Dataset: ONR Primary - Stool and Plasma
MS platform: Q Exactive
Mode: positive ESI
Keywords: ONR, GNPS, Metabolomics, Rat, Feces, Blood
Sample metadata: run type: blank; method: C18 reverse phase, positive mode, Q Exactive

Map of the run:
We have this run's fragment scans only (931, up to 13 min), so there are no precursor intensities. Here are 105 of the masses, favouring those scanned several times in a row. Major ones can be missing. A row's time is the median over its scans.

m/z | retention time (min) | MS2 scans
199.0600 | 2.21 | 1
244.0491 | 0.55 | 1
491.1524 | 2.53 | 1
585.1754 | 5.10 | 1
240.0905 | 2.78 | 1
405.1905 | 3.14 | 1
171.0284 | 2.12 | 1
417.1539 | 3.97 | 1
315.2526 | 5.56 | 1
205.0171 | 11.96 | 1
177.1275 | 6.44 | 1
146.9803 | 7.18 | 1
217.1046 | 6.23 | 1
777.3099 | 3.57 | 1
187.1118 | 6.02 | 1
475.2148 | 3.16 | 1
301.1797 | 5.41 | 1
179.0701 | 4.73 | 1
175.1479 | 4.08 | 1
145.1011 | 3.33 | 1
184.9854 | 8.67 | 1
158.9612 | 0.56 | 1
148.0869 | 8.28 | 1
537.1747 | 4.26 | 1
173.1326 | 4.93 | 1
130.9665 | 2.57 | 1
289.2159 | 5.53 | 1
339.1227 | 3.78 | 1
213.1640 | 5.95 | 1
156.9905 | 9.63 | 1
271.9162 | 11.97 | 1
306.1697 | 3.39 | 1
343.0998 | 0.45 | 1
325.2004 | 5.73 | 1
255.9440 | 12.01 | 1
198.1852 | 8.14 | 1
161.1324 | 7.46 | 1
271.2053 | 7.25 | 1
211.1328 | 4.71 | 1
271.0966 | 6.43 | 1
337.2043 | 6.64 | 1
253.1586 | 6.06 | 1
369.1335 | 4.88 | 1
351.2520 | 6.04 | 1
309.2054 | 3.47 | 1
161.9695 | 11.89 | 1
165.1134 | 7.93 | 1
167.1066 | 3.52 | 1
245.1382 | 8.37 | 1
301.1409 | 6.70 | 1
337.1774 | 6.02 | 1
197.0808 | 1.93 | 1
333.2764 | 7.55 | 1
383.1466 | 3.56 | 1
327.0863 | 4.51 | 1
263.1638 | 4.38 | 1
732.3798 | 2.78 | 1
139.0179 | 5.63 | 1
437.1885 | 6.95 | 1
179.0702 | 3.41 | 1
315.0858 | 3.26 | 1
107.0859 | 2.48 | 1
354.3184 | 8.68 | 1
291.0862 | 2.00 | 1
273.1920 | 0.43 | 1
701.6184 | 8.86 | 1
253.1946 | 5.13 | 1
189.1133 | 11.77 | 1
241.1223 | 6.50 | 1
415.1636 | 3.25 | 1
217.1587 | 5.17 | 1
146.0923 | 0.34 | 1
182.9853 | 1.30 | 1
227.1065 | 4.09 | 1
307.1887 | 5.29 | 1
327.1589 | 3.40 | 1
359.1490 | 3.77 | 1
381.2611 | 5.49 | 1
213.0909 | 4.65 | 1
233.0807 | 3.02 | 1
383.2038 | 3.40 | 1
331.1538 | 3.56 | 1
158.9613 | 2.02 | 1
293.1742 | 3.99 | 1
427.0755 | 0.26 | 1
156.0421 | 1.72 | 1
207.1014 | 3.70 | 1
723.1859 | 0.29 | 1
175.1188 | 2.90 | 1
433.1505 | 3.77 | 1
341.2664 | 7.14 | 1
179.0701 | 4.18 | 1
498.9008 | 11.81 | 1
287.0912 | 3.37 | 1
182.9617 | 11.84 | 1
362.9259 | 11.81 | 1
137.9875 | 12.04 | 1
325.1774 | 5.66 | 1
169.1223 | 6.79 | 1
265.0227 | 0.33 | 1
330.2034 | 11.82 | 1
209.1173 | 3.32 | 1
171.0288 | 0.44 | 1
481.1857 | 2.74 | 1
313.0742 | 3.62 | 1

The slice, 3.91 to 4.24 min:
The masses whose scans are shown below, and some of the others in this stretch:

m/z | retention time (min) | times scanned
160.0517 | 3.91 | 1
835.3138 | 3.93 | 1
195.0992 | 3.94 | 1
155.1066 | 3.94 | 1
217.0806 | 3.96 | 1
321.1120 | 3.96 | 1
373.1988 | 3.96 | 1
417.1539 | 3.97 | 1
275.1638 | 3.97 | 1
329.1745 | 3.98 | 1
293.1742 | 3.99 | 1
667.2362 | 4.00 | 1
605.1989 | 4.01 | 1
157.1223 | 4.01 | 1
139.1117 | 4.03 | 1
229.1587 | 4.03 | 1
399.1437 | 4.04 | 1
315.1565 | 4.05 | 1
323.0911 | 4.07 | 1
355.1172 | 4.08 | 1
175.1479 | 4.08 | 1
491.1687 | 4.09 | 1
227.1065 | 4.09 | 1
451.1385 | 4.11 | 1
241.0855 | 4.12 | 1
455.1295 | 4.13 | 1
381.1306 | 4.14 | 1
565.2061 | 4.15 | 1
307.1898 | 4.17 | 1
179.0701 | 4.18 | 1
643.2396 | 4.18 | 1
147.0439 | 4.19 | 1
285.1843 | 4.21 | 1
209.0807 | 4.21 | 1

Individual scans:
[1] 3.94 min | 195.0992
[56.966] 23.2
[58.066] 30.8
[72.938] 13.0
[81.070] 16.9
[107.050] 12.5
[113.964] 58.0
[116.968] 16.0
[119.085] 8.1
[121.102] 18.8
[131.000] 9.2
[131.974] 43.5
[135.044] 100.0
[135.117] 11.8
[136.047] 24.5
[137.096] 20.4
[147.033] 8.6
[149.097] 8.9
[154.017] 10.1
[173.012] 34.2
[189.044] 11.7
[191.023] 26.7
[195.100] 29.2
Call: Low-mass fragments fit 81.070 C6H9+. Formula: undetermined. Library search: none.

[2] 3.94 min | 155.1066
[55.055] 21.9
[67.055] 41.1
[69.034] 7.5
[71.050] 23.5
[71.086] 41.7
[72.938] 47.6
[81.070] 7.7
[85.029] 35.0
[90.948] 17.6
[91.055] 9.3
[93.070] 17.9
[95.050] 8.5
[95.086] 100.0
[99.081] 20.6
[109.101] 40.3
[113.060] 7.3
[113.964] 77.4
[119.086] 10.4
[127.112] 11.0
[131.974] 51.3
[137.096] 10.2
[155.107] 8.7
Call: Ion formula C9H15O2+; adduct and structure open. (p = 1.00).
Peak formulas, by exact mass:
  55.055 C4H7+
  67.055 C5H7+
  69.034 C4H5O+
  71.050 C4H7O+
  71.086 C5H11+
  81.070 C6H9+
  85.029 C4H5O2+
  91.055 C7H7+
  93.070 C7H9+
  95.050 C6H7O+
  95.086 C7H11+
  99.081 C6H11O+
  109.101 C8H13+
  113.060 C6H9O2+
  119.086 C9H11+
  127.112 C8H15O+
  137.096 C9H13O+
  155.107 precursor

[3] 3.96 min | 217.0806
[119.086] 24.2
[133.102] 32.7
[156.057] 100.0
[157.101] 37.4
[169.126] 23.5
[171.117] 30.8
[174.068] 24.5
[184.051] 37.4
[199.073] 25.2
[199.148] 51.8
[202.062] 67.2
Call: Low-mass fragments fit 157.101 C12H13+. Formula: undetermined. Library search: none.

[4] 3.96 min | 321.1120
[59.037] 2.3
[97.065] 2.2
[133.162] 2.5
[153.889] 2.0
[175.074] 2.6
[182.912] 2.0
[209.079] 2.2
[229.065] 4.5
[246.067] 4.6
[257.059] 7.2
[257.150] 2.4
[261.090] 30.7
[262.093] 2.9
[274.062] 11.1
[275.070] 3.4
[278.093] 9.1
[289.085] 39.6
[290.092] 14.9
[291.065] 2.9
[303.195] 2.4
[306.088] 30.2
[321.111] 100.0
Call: Ion formula C20H17O4+; adduct and structure open.

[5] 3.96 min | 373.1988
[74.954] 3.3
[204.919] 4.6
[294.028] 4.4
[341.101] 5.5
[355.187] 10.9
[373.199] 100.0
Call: Likely formula C20H30O5 ([M+Na]+, ion C20H30NaO5+).

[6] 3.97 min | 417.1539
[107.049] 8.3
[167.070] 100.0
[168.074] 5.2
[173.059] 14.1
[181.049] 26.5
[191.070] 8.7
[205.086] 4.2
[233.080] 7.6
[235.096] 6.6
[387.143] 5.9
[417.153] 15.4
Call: Tentatively Ciwujiatone, COc1cc(C(=O)C2COC(c3cc(OC)c(O)c(OC)c3)C2CO)cc(OC)c1O (C22H26O9, [M+H-H2O]+). (p = 0.59). Class: Furanoid lignans.
Peak formulas, by exact mass:
  107.049 C7H7O+
  167.070 C9H11O3+
  173.059 C11H9O2+
  181.049 C9H9O4+
  191.070 C11H11O3+
  205.086 C12H13O3+
  233.080 C13H13O4+
  235.096 C13H15O4+
  417.153 precursor
Structure candidates for C22H26O9 [M+H-H2O]+, most likely first:
  59% Ciwujiatone, COc1cc(C(=O)C2COC(c3cc(OC)c(O)c(OC)c3)C2CO)cc(OC)c1O
  3% COc1cc(C2OCC3C2COC3(O)c2cc(OC)c(O)c(OC)c2)cc(OC)c1O (in silico)
  38% something else

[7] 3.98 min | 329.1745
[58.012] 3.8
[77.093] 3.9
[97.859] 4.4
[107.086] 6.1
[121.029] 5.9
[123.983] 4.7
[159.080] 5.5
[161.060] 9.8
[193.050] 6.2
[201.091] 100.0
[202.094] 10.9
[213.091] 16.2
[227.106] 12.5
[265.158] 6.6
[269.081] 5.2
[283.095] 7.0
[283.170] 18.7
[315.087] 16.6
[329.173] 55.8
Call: Neutral losses: CH2O2 to 283.170. Formula candidates: C20H25O4+, score 0.91. Under C20H25O4+: peaks explained: 283.170 C19H23O2+, 227.106 C15H15O2+, 213.091 C14H13O2+, 201.091 C13H13O2+, 193.050 C10H9O4+, 161.060 C10H9O2+, 159.080 C11H11O+, 121.029 C7H5O2+, 107.086 C8H11+. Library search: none.

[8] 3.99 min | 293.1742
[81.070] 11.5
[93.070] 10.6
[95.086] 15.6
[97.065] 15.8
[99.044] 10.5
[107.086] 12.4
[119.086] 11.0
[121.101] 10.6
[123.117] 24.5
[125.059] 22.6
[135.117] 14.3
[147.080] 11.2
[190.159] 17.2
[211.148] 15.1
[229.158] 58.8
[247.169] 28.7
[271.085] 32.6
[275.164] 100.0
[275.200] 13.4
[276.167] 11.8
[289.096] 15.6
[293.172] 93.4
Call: Neutral losses: H2O to 275.164, CH2O2 to 247.169, CH2O2 + H2O to 229.158. Low-mass fragments fit 135.117 C10H15+, 125.059 C7H9O2+, 123.117 C9H15+, 121.101 C9H13+, 119.086 C9H11+, 107.086 C8H11+, 99.044 C5H7O2+, 97.065 C6H9O+, 95.086 C7H11+, 93.070 C7H9+, 81.070 C6H9+. Formula: undetermined. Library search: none.

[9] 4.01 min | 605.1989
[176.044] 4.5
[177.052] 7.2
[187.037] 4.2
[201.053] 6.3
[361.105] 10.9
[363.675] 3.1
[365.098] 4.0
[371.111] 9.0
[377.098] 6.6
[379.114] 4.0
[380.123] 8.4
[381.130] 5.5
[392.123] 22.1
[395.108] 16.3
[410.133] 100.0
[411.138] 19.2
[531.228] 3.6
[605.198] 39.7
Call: Likely formula C31H34O11 ([M+Na]+, ion C31H34NaO11+). (p = 0.99).
Peak formulas, by exact mass:
  177.052 C8H10NaO3+
  187.037 C9H8NaO3+
  201.053 C10H10NaO3+
  361.105 C20H18NaO5+
  371.111 C18H20NaO7+
  381.130 C20H22NaO6+
  392.123 C21H21NaO6+•
  410.133 C21H23NaO7+•
  605.198 precursor
Structure candidates for C31H34O11 [M+Na]+, most likely first:
  18% COc1cc(C(=O)C(CO)Oc2c(OC)cc(C3Oc4c(OC)cc(C=CCO)cc4C3CO)cc2OC)ccc1O (in silico)
  82% something else

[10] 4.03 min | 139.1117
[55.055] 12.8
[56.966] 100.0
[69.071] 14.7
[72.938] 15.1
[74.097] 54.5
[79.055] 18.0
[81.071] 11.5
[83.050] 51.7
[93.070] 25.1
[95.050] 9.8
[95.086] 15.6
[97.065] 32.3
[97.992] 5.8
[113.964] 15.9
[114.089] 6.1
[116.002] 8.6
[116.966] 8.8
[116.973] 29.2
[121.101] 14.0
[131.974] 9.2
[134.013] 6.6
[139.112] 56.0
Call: Likely formula C9H14O ([M+H]+, ion C9H15O+).

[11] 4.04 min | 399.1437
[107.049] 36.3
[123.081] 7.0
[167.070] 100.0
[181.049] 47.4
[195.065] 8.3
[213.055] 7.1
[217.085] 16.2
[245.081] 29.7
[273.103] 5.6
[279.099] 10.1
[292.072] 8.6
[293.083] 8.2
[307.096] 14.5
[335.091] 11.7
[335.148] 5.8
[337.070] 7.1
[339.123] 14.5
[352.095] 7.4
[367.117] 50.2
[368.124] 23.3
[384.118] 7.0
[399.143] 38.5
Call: Ion formula C22H23O7+; adduct and structure open. (p = 0.99).
Peak formulas, by exact mass:
  107.049 C7H7O+
  123.081 C8H11O+
  167.070 C9H11O3+
  181.049 C9H9O4+
  195.065 C10H11O4+
  213.055 C13H9O3+
  245.081 C14H13O4+
  337.070 C19H13O6+
  339.123 C20H19O5+
  399.143 precursor
Structure candidates, most likely first:
  8% COc1cc(C=C2C(=O)OCC2Cc2cc(OC)c(O)c(OC)c2)cc(OC)c1O as [M+H-H2O]+ (in silico)
  7% Ciwujiatone, COc1cc(C(=O)C2COC(c3cc(OC)c(O)c(OC)c3)C2CO)cc(OC)c1O as [M+H-2H2O]+
  85% something else

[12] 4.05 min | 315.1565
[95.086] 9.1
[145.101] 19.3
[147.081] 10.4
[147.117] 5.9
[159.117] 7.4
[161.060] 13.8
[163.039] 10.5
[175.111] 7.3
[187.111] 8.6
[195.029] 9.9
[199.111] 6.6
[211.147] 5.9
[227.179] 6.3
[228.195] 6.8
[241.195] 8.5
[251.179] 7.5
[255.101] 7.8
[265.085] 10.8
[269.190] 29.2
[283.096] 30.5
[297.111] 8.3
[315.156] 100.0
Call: Ion formula probably C17H24NaO4+. This scan alone may not settle the call.

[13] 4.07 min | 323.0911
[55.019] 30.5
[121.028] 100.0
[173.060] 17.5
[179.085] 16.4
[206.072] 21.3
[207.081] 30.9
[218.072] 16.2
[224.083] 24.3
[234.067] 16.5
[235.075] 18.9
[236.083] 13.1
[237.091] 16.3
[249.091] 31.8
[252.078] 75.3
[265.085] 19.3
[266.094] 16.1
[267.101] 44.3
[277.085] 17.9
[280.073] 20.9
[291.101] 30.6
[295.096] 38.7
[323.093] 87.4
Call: Ion formula C19H15O5+; adduct and structure open. (p = 0.99).
Peak formulas, by exact mass:
  55.019 C3H3O+
  121.028 C7H5O2+
  173.060 C11H9O2+
  179.085 C14H11+
  206.072 C15H10O+•
  207.081 C15H11O+
  218.072 C16H10O+•
  224.083 C15H12O2+•
  234.067 C16H10O2+•
  235.075 C16H11O2+
  236.083 C16H12O2+•
  237.091 C16H13O2+
  249.091 C17H13O2+
  252.078 C16H12O3+•
  266.094 C17H14O3+•
  267.101 C17H15O3+
  280.073 C17H12O4+•
  323.093 precursor

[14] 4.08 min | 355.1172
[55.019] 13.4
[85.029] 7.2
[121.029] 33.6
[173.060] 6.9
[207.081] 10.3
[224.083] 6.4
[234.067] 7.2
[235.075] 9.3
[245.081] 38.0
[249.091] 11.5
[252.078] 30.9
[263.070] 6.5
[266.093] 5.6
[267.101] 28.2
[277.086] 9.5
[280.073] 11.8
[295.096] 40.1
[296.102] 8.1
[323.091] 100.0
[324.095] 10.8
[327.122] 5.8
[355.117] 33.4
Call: Likely formula C20H18O6 ([M+H]+, ion C20H19O6+). (p = 0.75).
Peak formulas, by exact mass:
  55.019 C3H3O+
  85.029 C4H5O2+
  121.029 C7H5O2+
  173.060 C11H9O2+
  207.081 C15H11O+
  235.075 C16H11O2+
  245.081 C14H13O4+
  249.091 C17H13O2+
  252.078 C16H12O3+•
  263.070 C17H11O3+
  267.101 C17H15O3+
  277.086 C18H13O3+
  280.073 C17H12O4+•
  295.096 C18H15O4+
  323.091 C19H15O5+
  327.122 C19H19O5+
  355.117 precursor
Structure candidates for C20H18O6 [M+H]+, most likely first:
  8% COC1=C(c2ccc(O)cc2)C2(CO2)C(OC)(c2ccc(O)cc2)C1=O
  3% 3-Hydroxyterphenyllin, COc1cc(-c2ccc(O)cc2)c(OC)c(O)c1-c1ccc(O)c(O)c1
  89% something else

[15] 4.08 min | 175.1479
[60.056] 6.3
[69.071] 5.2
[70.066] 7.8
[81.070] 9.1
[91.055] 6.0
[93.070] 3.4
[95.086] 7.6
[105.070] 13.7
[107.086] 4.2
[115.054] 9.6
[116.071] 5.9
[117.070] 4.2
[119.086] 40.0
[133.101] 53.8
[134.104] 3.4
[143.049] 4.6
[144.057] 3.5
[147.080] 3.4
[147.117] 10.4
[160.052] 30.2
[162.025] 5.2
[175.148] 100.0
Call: Neutral losses: C2H4 to 147.117, C3H6 to 133.101, C4H8 to 119.086. Low-mass fragments fit 147.117 C11H15+, 133.101 C10H13+, 119.086 C9H11+, 117.070 C9H9+, 105.070 C8H9+, 95.086 C7H11+, 93.070 C7H9+, 91.055 C7H7+, 81.070 C6H9+. Formula: undetermined. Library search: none.

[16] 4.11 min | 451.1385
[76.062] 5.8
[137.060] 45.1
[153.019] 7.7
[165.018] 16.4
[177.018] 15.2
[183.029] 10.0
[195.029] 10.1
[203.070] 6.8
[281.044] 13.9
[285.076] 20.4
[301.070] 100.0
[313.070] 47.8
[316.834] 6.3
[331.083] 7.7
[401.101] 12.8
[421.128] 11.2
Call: Neutral losses: CH2O to 421.128. Low-mass fragments fit 165.018 C8H5O4+. Formula: undetermined. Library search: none.

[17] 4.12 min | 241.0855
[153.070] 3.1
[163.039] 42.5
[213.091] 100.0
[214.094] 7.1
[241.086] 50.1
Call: Ion formula C15H13O3+; adduct and structure open. (p = 1.00).
Peak formulas, by exact mass:
  163.039 C9H7O3+
  213.091 C14H13O2+
  241.086 precursor
Structure candidates, most likely first:
  10% 6-methoxy-3-phenyl-3H-1-benzofuran-2-one, COc1ccc2c(c1)OC(=O)C2c1ccccc1 as [M+H]+
  7% 6-methoxy-2-phenyl-1-benzofuran-3-one, COc1ccc2c(c1)OC(c1ccccc1)C2=O as [M+H]+
  4% 2-hydroxy-1-(2-hydroxy-4-methoxyphenyl)-2-phenylethanone, COc1ccc(C(=O)C(O)c2ccccc2)c(O)c1 as [M+H-H2O]+
  3% 5-methoxy-3-phenyl-3H-1-benzofuran-2-one, COc1ccc2c(c1)C(c1ccccc1)C(=O)O2 as [M+H]+
  76% something else

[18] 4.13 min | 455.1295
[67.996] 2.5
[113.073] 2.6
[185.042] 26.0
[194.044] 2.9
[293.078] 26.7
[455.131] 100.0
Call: Likely formula C22H24O9 ([M+Na]+, ion C22H24NaO9+). This scan alone may not settle the call. (p = 0.80).
Peak formulas, by exact mass:
  185.042 C6H10NaO5+
  293.078 C16H14NaO4+
  455.131 precursor

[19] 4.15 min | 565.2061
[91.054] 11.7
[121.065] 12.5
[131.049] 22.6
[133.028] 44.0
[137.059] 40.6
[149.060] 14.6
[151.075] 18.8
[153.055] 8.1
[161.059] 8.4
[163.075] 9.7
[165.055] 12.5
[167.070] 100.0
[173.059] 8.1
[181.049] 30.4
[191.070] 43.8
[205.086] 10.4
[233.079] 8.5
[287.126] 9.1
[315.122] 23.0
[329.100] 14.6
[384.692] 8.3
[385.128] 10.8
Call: Ion formula C31H33O10+; adduct and structure open. (p = 0.93).
Peak formulas, by exact mass:
  91.054 C7H7+
  121.065 C8H9O+
  131.049 C9H7O+
  133.028 C8H5O2+
  137.059 C8H9O2+
  149.060 C9H9O2+
  151.075 C9H11O2+
  153.055 C8H9O3+
  161.059 C10H9O2+
  163.075 C10H11O2+
  165.055 C9H9O3+
  167.070 C9H11O3+
  173.059 C11H9O2+
  181.049 C9H9O4+
  191.070 C11H11O3+
  205.086 C12H13O3+
  315.122 C18H19O5+
  385.128 C21H21O7+

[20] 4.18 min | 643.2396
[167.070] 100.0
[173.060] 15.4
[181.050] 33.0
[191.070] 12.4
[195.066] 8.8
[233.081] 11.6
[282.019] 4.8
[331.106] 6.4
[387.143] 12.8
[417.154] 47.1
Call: Likely formula C33H38O13 ([M+H]+, ion C33H39O13+). (p = 0.92). Class: Furanoid lignans.
Peak formulas, by exact mass:
  167.070 C9H11O3+
  173.060 C11H9O2+
  181.050 C9H9O4+
  191.070 C11H11O3+
  195.066 C10H11O4+
  233.081 C13H13O4+
  387.143 C21H23O7+
  417.154 C22H25O8+

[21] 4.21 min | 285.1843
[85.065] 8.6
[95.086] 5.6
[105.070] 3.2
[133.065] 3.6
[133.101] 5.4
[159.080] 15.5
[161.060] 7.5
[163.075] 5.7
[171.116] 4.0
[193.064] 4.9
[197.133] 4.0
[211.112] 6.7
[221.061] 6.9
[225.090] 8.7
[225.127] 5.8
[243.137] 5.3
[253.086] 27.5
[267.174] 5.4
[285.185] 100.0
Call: Ion formula C19H25O2+; adduct and structure open. This scan alone may not settle the call. (p = 0.93).
Peak formulas, by exact mass:
  85.065 C5H9O+
  95.086 C7H11+
  105.070 C8H9+
  133.065 C9H9O+
  133.101 C10H13+
  159.080 C11H11O+
  161.060 C10H9O2+
  163.075 C10H11O2+
  171.116 C13H15+
  197.133 C15H17+
  211.112 C15H15O+
  285.185 precursor

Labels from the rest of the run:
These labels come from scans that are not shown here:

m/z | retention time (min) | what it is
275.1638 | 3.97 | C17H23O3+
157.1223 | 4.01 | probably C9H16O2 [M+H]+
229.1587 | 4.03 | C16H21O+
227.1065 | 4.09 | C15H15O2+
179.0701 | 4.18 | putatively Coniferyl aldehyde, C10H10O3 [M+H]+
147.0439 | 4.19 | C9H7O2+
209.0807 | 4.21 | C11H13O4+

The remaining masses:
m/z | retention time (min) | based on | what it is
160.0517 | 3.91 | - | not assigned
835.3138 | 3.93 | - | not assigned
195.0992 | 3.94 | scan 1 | not assigned
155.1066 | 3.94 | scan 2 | C9H15O2+
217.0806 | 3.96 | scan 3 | not assigned
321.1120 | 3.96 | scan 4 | probably C20H17O4+
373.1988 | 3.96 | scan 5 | probably C20H30O5 [M+Na]+
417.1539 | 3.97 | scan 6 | tentatively Ciwujiatone, C22H26O9 [M+H-H2O]+
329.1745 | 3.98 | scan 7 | not assigned
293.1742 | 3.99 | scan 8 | not assigned
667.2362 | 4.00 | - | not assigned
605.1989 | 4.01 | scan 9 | probably C31H34O11 [M+Na]+
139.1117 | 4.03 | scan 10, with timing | probably [M+H-H2O]+ of the molecule that gives 157.1223 (C9H16O2)
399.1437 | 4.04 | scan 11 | C22H23O7+
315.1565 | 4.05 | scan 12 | tentatively C17H24NaO4+
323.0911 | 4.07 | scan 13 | C19H15O5+
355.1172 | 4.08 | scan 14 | probably C20H18O6 [M+H]+
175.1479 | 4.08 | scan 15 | not assigned
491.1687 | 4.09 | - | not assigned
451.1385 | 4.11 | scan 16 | not assigned
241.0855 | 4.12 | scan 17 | C15H13O3+
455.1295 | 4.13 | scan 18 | probably C22H24O9 [M+Na]+
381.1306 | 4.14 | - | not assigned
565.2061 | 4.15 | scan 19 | C31H33O10+
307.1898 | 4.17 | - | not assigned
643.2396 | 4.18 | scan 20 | probably C33H38O13 [M+H]+
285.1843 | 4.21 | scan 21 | probably C19H25O2+

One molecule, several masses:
- At 4.01 min, 2 masses probably come from one molecule, C9H16O2: 157.1223 [M+H]+ and 139.1117 [M+H-H2O]+.